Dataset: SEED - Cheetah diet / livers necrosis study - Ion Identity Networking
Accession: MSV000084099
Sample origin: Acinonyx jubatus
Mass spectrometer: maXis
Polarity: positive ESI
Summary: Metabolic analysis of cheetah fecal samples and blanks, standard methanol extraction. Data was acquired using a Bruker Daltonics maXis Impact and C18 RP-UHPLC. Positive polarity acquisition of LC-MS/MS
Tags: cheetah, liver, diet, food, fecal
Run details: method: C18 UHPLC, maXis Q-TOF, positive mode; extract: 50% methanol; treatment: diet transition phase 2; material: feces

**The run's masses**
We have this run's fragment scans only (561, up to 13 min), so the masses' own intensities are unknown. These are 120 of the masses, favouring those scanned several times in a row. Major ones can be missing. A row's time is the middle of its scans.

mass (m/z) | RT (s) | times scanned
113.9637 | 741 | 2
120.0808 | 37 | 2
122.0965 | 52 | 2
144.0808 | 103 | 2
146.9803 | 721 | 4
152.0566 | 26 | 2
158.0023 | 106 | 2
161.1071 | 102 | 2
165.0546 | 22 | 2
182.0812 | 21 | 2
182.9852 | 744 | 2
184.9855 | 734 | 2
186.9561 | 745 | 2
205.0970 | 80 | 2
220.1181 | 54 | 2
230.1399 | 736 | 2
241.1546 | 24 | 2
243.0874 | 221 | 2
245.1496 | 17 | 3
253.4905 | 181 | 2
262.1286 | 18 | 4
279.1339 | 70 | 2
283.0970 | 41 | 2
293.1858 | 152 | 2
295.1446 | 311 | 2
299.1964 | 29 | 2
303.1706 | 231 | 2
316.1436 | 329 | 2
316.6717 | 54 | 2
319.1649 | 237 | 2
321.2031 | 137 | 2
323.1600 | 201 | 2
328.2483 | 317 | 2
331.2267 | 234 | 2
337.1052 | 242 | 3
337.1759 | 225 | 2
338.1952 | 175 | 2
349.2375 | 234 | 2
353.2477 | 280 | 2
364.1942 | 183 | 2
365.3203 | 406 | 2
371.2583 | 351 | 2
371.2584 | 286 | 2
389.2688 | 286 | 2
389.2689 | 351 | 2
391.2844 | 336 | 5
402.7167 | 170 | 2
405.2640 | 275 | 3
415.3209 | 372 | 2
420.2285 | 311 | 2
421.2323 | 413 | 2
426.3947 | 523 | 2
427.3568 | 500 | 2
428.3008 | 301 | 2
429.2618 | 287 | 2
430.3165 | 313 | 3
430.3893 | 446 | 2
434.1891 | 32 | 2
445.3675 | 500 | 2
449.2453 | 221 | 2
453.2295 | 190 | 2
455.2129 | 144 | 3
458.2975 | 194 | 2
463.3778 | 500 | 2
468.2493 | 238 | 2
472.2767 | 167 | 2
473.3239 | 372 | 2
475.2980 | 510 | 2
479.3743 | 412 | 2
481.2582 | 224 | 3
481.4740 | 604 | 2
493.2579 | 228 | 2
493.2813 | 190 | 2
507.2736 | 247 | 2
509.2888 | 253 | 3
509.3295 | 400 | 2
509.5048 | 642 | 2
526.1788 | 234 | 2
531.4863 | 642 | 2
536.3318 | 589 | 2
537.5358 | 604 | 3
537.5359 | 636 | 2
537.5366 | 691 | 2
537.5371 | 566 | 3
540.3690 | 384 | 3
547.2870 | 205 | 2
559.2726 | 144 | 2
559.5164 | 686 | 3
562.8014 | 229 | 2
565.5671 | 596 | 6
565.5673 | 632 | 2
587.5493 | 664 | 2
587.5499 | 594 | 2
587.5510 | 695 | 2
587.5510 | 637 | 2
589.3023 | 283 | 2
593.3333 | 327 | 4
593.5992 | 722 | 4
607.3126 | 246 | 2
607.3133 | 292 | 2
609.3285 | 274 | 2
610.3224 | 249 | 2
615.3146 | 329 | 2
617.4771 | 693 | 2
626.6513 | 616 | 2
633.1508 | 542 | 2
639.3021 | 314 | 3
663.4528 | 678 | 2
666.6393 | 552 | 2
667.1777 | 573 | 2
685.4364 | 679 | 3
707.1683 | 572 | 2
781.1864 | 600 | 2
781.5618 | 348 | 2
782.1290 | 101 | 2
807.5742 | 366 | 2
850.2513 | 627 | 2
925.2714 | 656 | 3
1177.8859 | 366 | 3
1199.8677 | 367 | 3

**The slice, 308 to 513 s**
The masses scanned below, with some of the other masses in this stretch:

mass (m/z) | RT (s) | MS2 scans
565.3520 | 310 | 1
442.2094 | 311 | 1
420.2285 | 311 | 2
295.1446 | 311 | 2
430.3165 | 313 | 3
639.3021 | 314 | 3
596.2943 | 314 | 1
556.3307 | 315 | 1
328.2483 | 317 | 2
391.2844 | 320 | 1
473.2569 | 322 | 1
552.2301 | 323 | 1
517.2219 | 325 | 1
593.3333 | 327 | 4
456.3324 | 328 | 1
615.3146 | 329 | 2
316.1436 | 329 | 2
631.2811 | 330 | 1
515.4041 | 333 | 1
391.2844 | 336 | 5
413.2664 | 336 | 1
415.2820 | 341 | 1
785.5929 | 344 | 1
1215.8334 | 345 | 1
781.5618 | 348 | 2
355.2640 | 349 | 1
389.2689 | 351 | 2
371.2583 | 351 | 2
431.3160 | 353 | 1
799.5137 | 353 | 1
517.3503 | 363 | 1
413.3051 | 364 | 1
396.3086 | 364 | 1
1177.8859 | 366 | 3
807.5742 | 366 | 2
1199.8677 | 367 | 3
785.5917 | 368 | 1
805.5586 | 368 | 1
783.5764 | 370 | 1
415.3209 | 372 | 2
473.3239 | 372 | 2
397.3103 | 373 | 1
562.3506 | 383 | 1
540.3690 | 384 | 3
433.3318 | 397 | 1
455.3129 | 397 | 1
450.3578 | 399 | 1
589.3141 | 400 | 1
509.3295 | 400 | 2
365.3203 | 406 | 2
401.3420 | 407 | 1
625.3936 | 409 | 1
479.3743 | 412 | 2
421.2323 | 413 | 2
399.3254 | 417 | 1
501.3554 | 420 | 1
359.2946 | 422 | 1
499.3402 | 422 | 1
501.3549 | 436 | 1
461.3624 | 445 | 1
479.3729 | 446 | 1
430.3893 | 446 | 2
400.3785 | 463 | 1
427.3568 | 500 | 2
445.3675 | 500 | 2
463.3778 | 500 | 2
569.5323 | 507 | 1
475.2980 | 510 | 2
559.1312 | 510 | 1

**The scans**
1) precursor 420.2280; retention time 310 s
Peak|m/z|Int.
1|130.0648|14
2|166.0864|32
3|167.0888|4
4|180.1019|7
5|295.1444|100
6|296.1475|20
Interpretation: Best ion formula, uncertain: C25H30N3O3+. (p = 0.61).
Fragment ions: 295.1444 C18H19N2O2+; 180.1019 C10H14NO2+; 166.0864 C9H12NO2+; 130.0648 C9H8N+

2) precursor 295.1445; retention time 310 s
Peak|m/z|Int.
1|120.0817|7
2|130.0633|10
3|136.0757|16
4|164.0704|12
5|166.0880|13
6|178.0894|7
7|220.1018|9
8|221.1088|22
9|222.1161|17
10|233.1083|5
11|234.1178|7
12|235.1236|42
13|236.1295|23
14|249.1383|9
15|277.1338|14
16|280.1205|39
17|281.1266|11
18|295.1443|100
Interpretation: Losses from the precursor: H2O to 277.1338, CH2O2 to 249.1383, C2H4O2 to 235.1236. Small ions: 136.0757 C8H10NO+. Commonly read as 136.0757 (tyrosine immonium), though other structures fit. No formula scored well. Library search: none.

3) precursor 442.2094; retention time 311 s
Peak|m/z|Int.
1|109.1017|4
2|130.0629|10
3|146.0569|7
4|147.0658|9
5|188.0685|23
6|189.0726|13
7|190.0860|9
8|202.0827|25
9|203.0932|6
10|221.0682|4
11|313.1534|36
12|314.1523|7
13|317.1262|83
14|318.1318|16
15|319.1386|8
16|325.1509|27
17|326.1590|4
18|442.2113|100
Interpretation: Likely formula C25H29N3O3 ([M+Na]+, ion C25H29N3NaO3+). (p = 0.78).
Fragment ions: 442.2113 C25H29N3NaO3+ precursor; 317.1262 C18H18N2NaO2+; 314.1523 C20H21NNaO+; 221.0682 C12H10N2NaO+; 190.0860 C11H12NO2+; 188.0685 C9H11NNaO2+; 130.0629 C7H9NNa+; 109.1017 C8H13+

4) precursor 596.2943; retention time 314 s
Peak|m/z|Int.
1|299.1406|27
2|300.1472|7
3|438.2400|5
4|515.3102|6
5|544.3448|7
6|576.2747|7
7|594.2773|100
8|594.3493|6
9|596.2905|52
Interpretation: Ranked ion formulas (unconfirmed): C30H43N3NaO8+, score 0.33. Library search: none.

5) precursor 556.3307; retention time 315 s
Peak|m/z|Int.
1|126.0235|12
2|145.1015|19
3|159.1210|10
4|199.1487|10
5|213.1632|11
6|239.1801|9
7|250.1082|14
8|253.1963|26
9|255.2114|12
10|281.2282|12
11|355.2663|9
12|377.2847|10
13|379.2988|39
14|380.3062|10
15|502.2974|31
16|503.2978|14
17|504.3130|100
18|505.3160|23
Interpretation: The ion is C29H50NO7S+.

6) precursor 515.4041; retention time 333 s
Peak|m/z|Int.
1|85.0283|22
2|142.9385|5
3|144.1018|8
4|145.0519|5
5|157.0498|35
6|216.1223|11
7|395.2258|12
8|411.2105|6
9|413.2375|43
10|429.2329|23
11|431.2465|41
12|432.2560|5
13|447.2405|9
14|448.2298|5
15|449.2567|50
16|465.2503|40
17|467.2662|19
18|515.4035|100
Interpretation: Small ions: 157.0498 C7H9O4+, 144.1018 C7H14NO2+, 85.0283 C4H5O2+. No formula scored well. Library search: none.

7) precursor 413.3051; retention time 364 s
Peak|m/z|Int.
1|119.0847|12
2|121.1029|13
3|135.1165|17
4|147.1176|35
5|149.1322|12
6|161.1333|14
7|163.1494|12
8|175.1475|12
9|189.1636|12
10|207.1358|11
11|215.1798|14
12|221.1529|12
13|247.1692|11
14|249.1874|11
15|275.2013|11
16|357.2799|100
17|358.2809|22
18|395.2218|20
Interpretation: The ion is C27H41O3+. (p = 0.97). Class: Steroids and steroid derivatives. A better scan would help confirm this.
Fragment ions: 357.2799 C24H37O2+ loss of C3H4O; 275.2013 C18H27O2+; 247.1692 C16H23O2+; 221.1529 C14H21O2+; 215.1798 C16H23+; 189.1636 C14H21+; 175.1475 C13H19+; 161.1333 C12H17+; 149.1322 C11H17+; 147.1176 C11H15+; 135.1165 C10H15+; 119.0847 C9H11+

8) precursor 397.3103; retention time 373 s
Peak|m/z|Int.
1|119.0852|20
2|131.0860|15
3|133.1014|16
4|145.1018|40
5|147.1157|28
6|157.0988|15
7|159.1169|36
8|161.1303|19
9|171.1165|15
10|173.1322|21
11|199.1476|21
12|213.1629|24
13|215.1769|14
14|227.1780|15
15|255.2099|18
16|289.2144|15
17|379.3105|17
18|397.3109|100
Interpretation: Likely formula C27H44O4 ([M+H-2H2O]+, ion C27H41O2+). (p = 0.76). Class: Steroids and steroid derivatives.
Fragment ions: 397.3109 C27H41O2+ precursor; 255.2099 C19H27+; 213.1629 C16H21+; 199.1476 C15H19+; 173.1322 C13H17+; 171.1165 C13H15+; 159.1169 C12H15+; 145.1018 C11H13+; 133.1014 C10H13+; 131.0860 C10H11+; 119.0852 C9H11+

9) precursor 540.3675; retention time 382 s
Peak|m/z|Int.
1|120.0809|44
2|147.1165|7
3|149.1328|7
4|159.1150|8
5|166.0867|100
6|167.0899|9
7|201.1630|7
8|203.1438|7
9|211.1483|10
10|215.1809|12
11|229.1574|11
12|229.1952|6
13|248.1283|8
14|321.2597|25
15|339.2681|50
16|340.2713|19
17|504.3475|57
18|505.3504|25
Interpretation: [M+H]+ of C33H49NO5, probably Phe-DCA, CC(CCC(=O)NC(Cc1ccccc1)C(=O)O)C1CCC2C3CCC4CC(O)CCC4(C)C3CC(O)C12C. (p = 0.72). Class: Steroids and steroid derivatives.
Fragment ions: 504.3475 C33H46NO3+ loss of 2 H2O; 339.2681 C24H35O+; 248.1283 C14H18NO3+; 229.1952 C17H25+; 211.1483 C16H19+; 203.1438 C14H19O+; 201.1630 C15H21+; 166.0867 C9H12NO2+; 149.1328 C11H17+; 147.1165 C11H15+; 120.0809 C8H10N+ phenylalanine immonium
Ranked candidates for C33H49NO5 [M+H]+: Phe-DCA, CC(CCC(=O)NC(Cc1ccccc1)C(=O)O)C1CCC2C3CCC4CC(O)CCC4(C)C3CC(O)C12C: 72%; Phenylalanine conjugated chenodeoxycholic acid, CC(CCC(=O)NC(Cc1ccccc1)C(=O)O)C1CCC2C3C(O)CC4CC(O)CCC4(C)C3CCC12C: 4%; not listed: 24%

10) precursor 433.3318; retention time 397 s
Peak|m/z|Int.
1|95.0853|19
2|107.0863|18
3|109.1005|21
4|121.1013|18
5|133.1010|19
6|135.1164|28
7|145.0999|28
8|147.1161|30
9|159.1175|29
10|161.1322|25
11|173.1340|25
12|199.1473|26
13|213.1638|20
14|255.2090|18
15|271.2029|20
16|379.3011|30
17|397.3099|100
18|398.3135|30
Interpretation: Likely trihydroxycholestanoic acid, CC(CCCC(C)C1CCC2C3C(O)CC4CC(O)CCC4(C)C3CC(O)C12C)C(=O)O or a close isomer (C27H46O5, [M+H-H2O]+). (p = 0.81). Class: Steroids and steroid derivatives.
Fragment ions: 397.3099 C27H41O2+ loss of 2 H2O; 213.1638 C16H21+; 199.1473 C15H19+; 161.1322 C12H17+; 159.1175 C12H15+; 147.1161 C11H15+; 135.1164 C10H15+; 133.1010 C10H13+; 121.1013 C9H13+; 109.1005 C8H13+; 107.0863 C8H11+; 95.0853 C7H11+
Ranked candidates: trihydroxycholestanoic acid, CC(CCCC(C)C1CCC2C3C(O)CC4CC(O)CCC4(C)C3CC(O)C12C)C(=O)O as [M+H-H2O]+: 13%; 3beta,7alpha-Dihydroxy-5-cholestenoate, CC(CCCC(C)C1CCC2C3C(O)C=C4CC(O)CCC4(C)C3CCC12C)C(=O)O as [M+H]+: 4%; 3beta,4beta-dihydroxycholest-5-en-26-oate, CC(CCCC(C)C1CCC2C3CC=C4C(O)C(O)CCC4(C)C3CCC12C)C(=O)O as [M+H]+: 4%; not listed: 79%

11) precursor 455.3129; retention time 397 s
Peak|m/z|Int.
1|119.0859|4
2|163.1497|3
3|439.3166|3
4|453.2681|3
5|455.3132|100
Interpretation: Best ion formula, uncertain: C27H44NaO4+.

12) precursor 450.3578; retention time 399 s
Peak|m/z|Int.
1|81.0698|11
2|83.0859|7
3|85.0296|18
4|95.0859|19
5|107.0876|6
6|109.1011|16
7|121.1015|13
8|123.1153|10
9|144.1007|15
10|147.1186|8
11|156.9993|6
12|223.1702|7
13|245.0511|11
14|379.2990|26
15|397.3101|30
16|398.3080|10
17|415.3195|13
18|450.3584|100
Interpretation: A weak lead: CAR 20:3, C27H48NO4, [M]+. (p = 0.62).
Fragment ions: 450.3584 C27H48NO4+ precursor; 415.3195 C27H43O3+ loss of H2O + NH3; 397.3101 C27H41O2+ loss of 2 H2O + NH3; 379.2990 C27H39O+; 223.1702 C14H23O2+; 121.1015 C9H13+; 109.1011 C8H13+; 95.0859 C7H11+; 83.0859 C6H11+; 81.0698 C6H9+

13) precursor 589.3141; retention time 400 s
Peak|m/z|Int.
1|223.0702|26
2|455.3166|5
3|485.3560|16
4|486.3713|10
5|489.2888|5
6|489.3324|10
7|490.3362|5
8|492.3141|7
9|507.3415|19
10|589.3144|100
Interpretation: Best ion formula, uncertain: C34H46NaO7+. Another ion of the same compound would help confirm this.

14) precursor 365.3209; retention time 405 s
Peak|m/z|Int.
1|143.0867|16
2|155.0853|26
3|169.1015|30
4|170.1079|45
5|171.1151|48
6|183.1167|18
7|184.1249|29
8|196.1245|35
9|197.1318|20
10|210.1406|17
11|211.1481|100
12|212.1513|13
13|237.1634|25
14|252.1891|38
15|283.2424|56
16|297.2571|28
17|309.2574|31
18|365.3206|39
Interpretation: Best ion formula, uncertain: C27H41+. (p = 0.75).
Fragment ions: 365.3206 C27H41+ precursor; 309.2574 C23H33+ loss of C4H8; 297.2571 C22H33+ loss of C5H8; 283.2424 C21H31+ loss of C6H10; 237.1634 C18H21+; 211.1481 C16H19+; 210.1406 C16H18+•; 197.1318 C15H17+; 196.1245 C15H16+•; 184.1249 C14H16+•; 183.1167 C14H15+; 169.1015 C13H13+; 155.0853 C12H11+
Ranked candidates: Cc1cc2c(c3c1C(C(C)CCCC(C)C)CC3)CCC1CC(O)CCC21C as [M+H-H2O]+: 9%; Cc1c2c(cc3c1CCC1(C)C3CCC1C(C)CCCC(C)C)C=CCC2 as [M+H]+: 5%; not listed: 86%

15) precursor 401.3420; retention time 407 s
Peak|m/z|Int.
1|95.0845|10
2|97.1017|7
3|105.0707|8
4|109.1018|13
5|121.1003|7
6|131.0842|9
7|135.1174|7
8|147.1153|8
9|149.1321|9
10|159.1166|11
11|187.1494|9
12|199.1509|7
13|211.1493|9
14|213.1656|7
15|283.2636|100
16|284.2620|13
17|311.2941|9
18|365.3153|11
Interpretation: Best ion formula, uncertain: C27H45O2+. A better scan would help confirm this. (p = 0.81).
Fragment ions: 311.2941 C20H39O2+ loss of C7H6; 283.2636 C18H35O2+; 159.1166 C12H15+; 149.1321 C11H17+; 135.1174 C10H15+; 121.1003 C9H13+; 109.1018 C8H13+; 105.0707 C8H9+; 97.1017 C7H13+
Ranked candidates for C27H44O2 [M+H]+: alfacalcidol, C=C1C(=CC=C2CCCC3(C)C2CCC3C(C)CCCC(C)C)CC(O)CC1O: 8%; CC(=O)OC1CCC2(C)C(=CCC3C2CCC2(C)C(C(C)CC(C)C)CCC32)C1: 3%; not listed: 89%

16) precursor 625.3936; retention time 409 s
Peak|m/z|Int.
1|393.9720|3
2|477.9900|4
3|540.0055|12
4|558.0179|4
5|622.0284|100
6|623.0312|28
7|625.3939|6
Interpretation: Best ion formula, uncertain: C34H57O10+. This spectrum alone may not be enough to confirm it. Much of the strong signal is not assigned to this ion.

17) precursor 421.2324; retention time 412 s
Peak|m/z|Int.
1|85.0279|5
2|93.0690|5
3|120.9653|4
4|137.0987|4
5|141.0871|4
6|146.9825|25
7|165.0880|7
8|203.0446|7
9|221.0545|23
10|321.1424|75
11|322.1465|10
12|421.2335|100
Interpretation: Likely formula C18H39O7P ([M+Na]+, ion C18H39NaO7P+).

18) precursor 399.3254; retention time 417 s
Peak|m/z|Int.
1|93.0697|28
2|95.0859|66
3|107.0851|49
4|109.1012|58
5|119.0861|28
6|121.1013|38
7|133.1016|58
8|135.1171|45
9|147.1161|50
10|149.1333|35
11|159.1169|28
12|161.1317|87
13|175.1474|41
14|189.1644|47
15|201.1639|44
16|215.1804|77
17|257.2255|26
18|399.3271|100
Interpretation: Likely formula C27H46O4 ([M+H-2H2O]+, ion C27H43O2+). (p = 0.74). Class: Steroids and steroid derivatives.
Fragment ions: 399.3271 C27H43O2+ precursor; 257.2255 C19H29+; 201.1639 C15H21+; 189.1644 C14H21+; 175.1474 C13H19+; 161.1317 C12H17+; 159.1169 C12H15+; 149.1333 C11H17+; 147.1161 C11H15+; 135.1171 C10H15+; 133.1016 C10H13+; 121.1013 C9H13+; 119.0861 C9H11+; 109.1012 C8H13+; 107.0851 C8H11+; 95.0859 C7H11+; 93.0697 C7H9+
Ranked candidates: 3beta,7beta-Dihydroxy-5beta-cholestan-26-oic acid, CC(CCCC(C)C1CCC2C3C(O)CC4CC(O)CCC4(C)C3CCC12C)C(=O)O as [M+H-2H2O]+: 21%; 3-hydroxy-5-cholestenoic acid, CC(CCCC(C)C1CCC2C3CC=C4CC(O)CCC4(C)C3CCC12C)C(=O)O as [M+H-H2O]+: 20%; not listed: 59%

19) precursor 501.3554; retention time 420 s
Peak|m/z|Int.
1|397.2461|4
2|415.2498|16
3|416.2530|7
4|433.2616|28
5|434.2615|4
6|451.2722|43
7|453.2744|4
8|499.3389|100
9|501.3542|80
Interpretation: The ion is C29H50NaO5+. Another ion of the same compound would help confirm this.

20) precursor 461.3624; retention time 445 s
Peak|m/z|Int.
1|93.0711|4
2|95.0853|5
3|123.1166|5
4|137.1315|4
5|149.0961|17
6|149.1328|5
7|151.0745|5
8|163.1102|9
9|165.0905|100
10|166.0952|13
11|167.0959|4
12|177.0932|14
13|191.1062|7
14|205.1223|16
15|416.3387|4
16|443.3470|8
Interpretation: Likely formula C29H48O4 ([M+H]+, ion C29H49O4+). (p = 0.85). Class: Prenol lipids.
Fragment ions: 205.1223 C13H17O2+; 191.1062 C12H15O2+; 165.0905 C10H13O2+; 151.0745 C9H11O2+; 149.1328 C11H17+; 149.0961 C10H13O+; 137.1315 C10H17+; 123.1166 C9H15+; 95.0853 C7H11+

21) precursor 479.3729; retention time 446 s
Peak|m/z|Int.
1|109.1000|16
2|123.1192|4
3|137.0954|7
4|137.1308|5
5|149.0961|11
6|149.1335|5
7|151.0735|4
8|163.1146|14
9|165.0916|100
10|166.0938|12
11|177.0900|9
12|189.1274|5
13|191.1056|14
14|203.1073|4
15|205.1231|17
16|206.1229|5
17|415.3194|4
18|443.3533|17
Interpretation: Likely formula C29H50O5 ([M+H]+, ion C29H51O5+). (p = 0.91). Class: Prenol lipids. A better scan would help confirm this.
Fragment ions: 443.3533 C29H47O3+ loss of 2 H2O; 415.3194 C27H43O3+; 205.1231 C13H17O2+; 203.1073 C13H15O2+; 189.1274 C13H17O+; 177.0900 C11H13O2+; 165.0916 C10H13O2+; 149.0961 C10H13O+; 137.0954 C9H13O+
Ranked candidates for C29H50O5 [M+H]+: Cc1c(C)c2c(c(C)c1O)CCC(C)(CCCC(C)CCCC(C)(O)CCC(O)C(C)(C)O)O2: 26%; Cc1c(C)c2c(c(C)c1O)CCC(C)(CCCC(CO)CCCC(CO)CCCC(C)CO)O2: 8%; CCC(O)C(O)CCC(C)(O)CCCC(C)CCCC1(C)CCc2c(C)c(O)c(C)c(C)c2O1: 7%; not listed: 59%

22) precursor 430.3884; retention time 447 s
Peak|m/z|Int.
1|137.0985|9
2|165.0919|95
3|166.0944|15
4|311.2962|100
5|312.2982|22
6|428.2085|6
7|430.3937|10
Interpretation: The ion is C25H52NO4+. A better scan would help confirm this.

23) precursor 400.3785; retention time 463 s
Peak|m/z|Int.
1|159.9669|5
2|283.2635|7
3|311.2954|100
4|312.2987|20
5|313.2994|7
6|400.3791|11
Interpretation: Best ion formula, uncertain: C24H50NO3+. (p = 0.86).
Fragment ions: 400.3791 C24H50NO3+ precursor; 311.2954 C20H39O2+ loss of C4H11NO; 283.2635 C18H35O2+
Ranked candidates for C24H50NO3 [M]+: 2-hydroxyethyl-dimethyl-(2-octadecanoyloxyethyl)azanium, CCCCCCCCCCCCCCCCCC(=O)OCC[N+](C)(C)CCO: 45%; not listed: 55%

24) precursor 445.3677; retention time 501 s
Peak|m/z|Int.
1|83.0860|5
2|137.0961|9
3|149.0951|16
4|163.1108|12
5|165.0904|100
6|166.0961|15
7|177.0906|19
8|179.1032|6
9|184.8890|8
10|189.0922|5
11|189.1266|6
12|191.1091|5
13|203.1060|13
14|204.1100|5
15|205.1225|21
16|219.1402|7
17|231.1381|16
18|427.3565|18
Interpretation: Likely formula C29H48O3 ([M+H]+, ion C29H49O3+). (p = 0.71). Class: Prenol lipids.
Fragment ions: 427.3565 C29H47O2+ loss of H2O; 231.1381 C15H19O2+; 205.1225 C13H17O2+; 203.1060 C13H15O2+; 189.1266 C13H17O+; 177.0906 C11H13O2+; 165.0904 C10H13O2+; 163.1108 C11H15O+; 137.0961 C9H13O+; 83.0860 C6H11+
Ranked candidates for C29H48O3 [M+H]+: Cc1c(C)c2c(c(C)c1O)CC(=O)C(C)(CCCC(C)CCCC(C)CCCC(C)C)O2: 9%; Cc1c(C)c2c(c(C)c1O)CCC(C)(CCCC(C)CCCC(C)CCCC1(C)CO1)O2 (in silico): 7%; Cc1c(C)c2c(c(C)c1O)CCC(C)(CCCC(C)CCCC(C)CCC1OC1(C)C)O2 (in silico): 3%; not listed: 81%

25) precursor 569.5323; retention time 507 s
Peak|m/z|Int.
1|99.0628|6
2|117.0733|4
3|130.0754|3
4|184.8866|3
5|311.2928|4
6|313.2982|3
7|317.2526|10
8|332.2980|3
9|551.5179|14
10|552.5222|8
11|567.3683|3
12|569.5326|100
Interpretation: Reads as inorganic or metal-containing ion. (p = 0.80)

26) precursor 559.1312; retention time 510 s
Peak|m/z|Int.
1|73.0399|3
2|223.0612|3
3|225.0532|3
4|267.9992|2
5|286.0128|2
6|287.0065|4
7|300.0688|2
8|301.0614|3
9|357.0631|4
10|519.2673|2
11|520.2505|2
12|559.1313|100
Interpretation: Reads as siloxane background ion. A better scan would help confirm this. (p = 0.93)

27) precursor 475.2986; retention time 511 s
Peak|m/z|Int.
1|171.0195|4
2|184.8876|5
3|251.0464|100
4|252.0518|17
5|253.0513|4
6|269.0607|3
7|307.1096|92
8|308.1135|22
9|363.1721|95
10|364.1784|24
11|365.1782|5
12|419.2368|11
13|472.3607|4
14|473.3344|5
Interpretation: Likely formula C28H43O4P ([M+H]+, ion C28H44O4P+). (p = 0.90). Class: Organic phosphoric acids and derivatives.
Fragment ions: 363.1721 C20H28O4P+; 307.1096 C16H20O4P+; 251.0464 C12H12O4P+

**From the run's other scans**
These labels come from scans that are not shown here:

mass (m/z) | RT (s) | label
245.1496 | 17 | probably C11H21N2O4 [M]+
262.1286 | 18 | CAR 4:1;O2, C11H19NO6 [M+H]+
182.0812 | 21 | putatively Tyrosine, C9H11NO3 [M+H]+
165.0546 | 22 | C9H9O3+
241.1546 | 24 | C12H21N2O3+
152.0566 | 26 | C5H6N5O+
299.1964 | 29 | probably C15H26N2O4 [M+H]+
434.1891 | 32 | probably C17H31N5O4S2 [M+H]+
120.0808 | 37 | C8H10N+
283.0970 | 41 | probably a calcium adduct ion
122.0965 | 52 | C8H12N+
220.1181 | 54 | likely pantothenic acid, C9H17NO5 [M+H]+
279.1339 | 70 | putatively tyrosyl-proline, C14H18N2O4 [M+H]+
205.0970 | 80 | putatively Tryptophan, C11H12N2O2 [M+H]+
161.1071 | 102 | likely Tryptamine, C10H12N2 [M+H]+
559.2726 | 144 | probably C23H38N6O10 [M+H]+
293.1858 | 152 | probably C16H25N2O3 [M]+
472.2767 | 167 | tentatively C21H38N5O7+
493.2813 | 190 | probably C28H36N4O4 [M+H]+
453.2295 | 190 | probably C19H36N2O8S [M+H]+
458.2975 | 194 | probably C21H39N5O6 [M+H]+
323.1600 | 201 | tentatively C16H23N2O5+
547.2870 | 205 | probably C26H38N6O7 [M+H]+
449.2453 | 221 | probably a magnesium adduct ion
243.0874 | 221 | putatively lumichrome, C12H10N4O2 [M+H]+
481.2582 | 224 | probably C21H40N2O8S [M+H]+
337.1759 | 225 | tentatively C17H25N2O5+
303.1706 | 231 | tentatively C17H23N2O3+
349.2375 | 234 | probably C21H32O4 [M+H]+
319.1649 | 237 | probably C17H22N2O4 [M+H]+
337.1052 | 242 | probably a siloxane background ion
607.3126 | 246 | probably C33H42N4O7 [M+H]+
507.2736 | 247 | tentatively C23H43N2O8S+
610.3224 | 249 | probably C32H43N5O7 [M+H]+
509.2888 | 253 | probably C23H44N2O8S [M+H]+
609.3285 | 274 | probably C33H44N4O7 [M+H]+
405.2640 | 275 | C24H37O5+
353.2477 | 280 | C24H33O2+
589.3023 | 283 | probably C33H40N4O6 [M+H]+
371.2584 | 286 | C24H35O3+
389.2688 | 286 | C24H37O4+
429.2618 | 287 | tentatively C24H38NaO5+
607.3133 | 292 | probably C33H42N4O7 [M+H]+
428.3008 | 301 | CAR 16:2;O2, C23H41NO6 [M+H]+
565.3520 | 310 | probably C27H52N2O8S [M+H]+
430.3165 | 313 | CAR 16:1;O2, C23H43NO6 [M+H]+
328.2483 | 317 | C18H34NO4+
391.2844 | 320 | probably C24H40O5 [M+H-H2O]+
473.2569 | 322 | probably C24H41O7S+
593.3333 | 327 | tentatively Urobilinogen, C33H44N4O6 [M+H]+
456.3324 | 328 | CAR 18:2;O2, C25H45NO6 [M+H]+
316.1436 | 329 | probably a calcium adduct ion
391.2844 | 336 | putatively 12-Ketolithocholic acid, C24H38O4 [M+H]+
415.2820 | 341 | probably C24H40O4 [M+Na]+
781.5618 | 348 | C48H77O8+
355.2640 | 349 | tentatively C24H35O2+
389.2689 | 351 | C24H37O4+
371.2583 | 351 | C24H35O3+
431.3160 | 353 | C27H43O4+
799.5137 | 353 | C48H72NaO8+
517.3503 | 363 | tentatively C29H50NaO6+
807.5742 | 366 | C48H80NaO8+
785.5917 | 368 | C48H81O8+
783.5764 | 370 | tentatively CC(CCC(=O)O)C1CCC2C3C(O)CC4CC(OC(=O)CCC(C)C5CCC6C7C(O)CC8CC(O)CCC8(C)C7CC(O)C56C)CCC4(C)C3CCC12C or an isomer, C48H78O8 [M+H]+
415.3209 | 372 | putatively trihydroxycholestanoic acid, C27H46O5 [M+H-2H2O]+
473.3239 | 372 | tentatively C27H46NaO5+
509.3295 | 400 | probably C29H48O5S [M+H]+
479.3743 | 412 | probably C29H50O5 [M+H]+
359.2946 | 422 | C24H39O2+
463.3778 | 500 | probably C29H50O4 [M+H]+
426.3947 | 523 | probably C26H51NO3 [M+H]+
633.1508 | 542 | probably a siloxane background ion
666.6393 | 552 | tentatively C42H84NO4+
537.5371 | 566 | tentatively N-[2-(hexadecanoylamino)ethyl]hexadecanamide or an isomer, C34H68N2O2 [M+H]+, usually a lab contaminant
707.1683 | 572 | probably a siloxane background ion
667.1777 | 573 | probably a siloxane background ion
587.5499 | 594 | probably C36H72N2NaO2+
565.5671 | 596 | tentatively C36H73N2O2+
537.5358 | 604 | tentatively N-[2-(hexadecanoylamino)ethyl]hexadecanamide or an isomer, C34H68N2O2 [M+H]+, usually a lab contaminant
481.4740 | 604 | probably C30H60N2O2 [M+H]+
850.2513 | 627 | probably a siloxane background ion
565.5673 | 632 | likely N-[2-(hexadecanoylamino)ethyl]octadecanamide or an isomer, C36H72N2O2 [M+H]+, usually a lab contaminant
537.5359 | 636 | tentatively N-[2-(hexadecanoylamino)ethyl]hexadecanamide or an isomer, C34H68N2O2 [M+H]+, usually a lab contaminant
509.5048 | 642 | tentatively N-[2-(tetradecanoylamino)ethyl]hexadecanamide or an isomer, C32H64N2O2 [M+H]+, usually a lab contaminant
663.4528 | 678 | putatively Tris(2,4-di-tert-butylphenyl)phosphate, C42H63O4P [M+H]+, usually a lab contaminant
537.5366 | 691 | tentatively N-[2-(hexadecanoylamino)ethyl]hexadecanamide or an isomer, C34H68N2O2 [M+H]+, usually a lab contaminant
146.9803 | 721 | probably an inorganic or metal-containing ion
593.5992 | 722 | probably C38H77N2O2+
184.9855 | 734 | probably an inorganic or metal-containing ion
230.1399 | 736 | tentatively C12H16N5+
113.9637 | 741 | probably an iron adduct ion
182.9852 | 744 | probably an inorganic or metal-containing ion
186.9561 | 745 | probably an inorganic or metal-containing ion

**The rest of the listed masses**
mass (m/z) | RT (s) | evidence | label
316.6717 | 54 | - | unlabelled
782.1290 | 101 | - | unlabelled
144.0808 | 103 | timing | probably [M+H-NH3]+ of the molecule that gives 161.1071 (likely Tryptamine)
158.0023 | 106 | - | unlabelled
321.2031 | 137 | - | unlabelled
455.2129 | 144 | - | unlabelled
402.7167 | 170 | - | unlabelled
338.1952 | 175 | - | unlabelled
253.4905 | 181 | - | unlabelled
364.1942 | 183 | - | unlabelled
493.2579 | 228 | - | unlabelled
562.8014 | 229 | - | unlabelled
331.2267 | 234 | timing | probably [M+H-H2O]+ of the molecule that gives 349.2375 (C21H32O4)
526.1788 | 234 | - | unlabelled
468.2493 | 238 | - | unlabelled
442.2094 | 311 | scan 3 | probably C25H29N3O3 [M+Na]+
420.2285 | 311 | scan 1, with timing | probably [M+H]+ of the molecule that gives 442.2094 (C25H29N3O3)
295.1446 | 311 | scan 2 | unlabelled
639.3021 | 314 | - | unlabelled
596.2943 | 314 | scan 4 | unlabelled
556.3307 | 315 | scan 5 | probably C29H50NO7S+
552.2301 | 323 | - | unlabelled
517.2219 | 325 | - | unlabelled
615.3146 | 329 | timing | probably [M+Na]+ of the molecule that gives 593.3333 (tentatively Urobilinogen)
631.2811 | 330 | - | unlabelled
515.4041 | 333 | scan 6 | unlabelled
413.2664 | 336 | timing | probably [M+Na]+ of the molecule that gives 391.2844 (putatively 12-Ketolithocholic acid)
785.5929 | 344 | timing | probably [2M+H]+ of the molecule that gives 415.2820 (C24H40O4)
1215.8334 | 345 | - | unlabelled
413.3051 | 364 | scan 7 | probably C27H41O3+
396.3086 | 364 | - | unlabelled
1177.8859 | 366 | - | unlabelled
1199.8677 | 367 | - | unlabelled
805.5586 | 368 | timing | probably [M+Na]+ of the molecule that gives 783.5764 (C48H78O8)
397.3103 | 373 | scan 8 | probably C27H44O4 [M+H-2H2O]+
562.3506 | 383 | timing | probably [M+Na]+ of the molecule that gives 540.3690 (likely Phe-DCA)
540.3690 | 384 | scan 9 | likely Phe-DCA, C33H49NO5 [M+H]+
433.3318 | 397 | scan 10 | likely trihydroxycholestanoic acid or an isomer, C27H46O5 [M+H-H2O]+
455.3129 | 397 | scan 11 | tentatively C27H44NaO4+
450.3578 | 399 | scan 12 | tentatively CAR 20:3, C27H48NO4 [M]+
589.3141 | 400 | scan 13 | tentatively C34H46NaO7+
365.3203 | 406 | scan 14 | tentatively C27H41+
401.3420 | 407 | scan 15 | tentatively C27H45O2+
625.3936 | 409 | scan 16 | tentatively C34H57O10+ (the spectrum may be mixed)
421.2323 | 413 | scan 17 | probably C18H39O7P [M+Na]+
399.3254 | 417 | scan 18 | probably C27H46O4 [M+H-2H2O]+
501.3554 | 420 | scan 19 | probably C29H50NaO5+
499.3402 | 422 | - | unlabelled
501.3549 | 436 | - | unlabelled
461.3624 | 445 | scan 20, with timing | probably [M+H-H2O]+ of the molecule that gives 479.3729 (C29H50O5)
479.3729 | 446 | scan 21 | probably C29H50O5 [M+H]+
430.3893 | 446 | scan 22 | probably C25H52NO4+
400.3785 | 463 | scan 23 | tentatively C24H50NO3+
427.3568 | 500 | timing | probably [M+H-2H2O]+ of the molecule that gives 463.3778 (C29H50O4)
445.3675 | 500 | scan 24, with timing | probably [M+H-H2O]+ of the molecule that gives 463.3778 (C29H50O4)
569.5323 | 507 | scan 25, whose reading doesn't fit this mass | unlabelled
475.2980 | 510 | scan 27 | probably C28H43O4P [M+H]+
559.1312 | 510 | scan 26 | probably a siloxane background ion
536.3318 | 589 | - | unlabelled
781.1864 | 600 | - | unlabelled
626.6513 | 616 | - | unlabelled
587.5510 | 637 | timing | probably [M+Na]+ of the molecule that gives 565.5673 (likely N-[2-(hexadecanoylamino)ethyl]octadecanamide or an isomer), usually a lab contaminant
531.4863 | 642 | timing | probably [M+Na]+ of the molecule that gives 509.5048 (C32H64N2O2), usually a lab contaminant
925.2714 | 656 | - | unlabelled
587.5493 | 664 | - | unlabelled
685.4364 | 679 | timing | probably [M+Na]+ of the molecule that gives 663.4528 (putatively Tris(2,4-di-tert-butylphenyl)phosphate), usually a lab contaminant
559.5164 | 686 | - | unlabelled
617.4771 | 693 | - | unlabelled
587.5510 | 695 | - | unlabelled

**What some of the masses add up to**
- At 102 s, 2 masses probably come from one molecule, likely Tryptamine (C10H12N2): 161.1071 [M+H]+ and 144.0808 [M+H-NH3]+.
- At 234 s, 2 masses probably come from one molecule, C21H32O4: 349.2375 [M+H]+ and 331.2267 [M+H-H2O]+.
- At 311 s, 2 masses probably come from one molecule, C25H29N3O3: 442.2094 [M+Na]+ and 420.2285 [M+H]+.
- At 327 s, 2 masses probably come from one molecule, tentatively Urobilinogen (C33H44N4O6): 593.3333 [M+H]+ and 615.3146 [M+Na]+.
- At 336 s, 2 masses probably come from one molecule, putatively 12-Ketolithocholic acid (C24H38O4): 391.2844 [M+H]+ and 413.2664 [M+Na]+.
- At 341 s, 2 masses probably come from one molecule, C24H40O4: 415.2820 [M+Na]+ and 785.5929 [2M+H]+.
- At 370 s, 2 masses probably come from one molecule, tentatively CC(CCC(=O)O)C1CCC2C3C(O)CC4CC(OC(=O)CCC(C)C5CCC6C7C(O)CC8CC(O)CCC8(C)C7CC(O)C56C)CCC4(C)C3CCC12C or an isomer (C48H78O8): 783.5764 [M+H]+ and 805.5586 [M+Na]+.
- At 384 s, 2 masses probably come from one molecule, likely Phe-DCA (C33H49NO5): 540.3690 [M+H]+ and 562.3506 [M+Na]+.
- At 446 s, 2 masses probably come from one molecule, C29H50O5: 479.3729 [M+H]+ and 461.3624 [M+H-H2O]+.
- At 500 s, 3 masses probably come from one molecule, C29H50O4: 463.3778 [M+H]+, 445.3675 [M+H-H2O]+ and 427.3568 [M+H-2H2O]+.
- At 632 s, 2 masses probably come from one molecule, likely N-[2-(hexadecanoylamino)ethyl]octadecanamide or an isomer (C36H72N2O2), usually a lab contaminant: 565.5673 [M+H]+ and 587.5510 [M+Na]+.
- At 642 s, 2 masses probably come from one molecule, tentatively N-[2-(tetradecanoylamino)ethyl]hexadecanamide or an isomer (C32H64N2O2), usually a lab contaminant: 509.5048 [M+H]+ and 531.4863 [M+Na]+.
- At 678 s, 2 masses probably come from one molecule, putatively Tris(2,4-di-tert-butylphenyl)phosphate (C42H63O4P), usually a lab contaminant: 663.4528 [M+H]+ and 685.4364 [M+Na]+.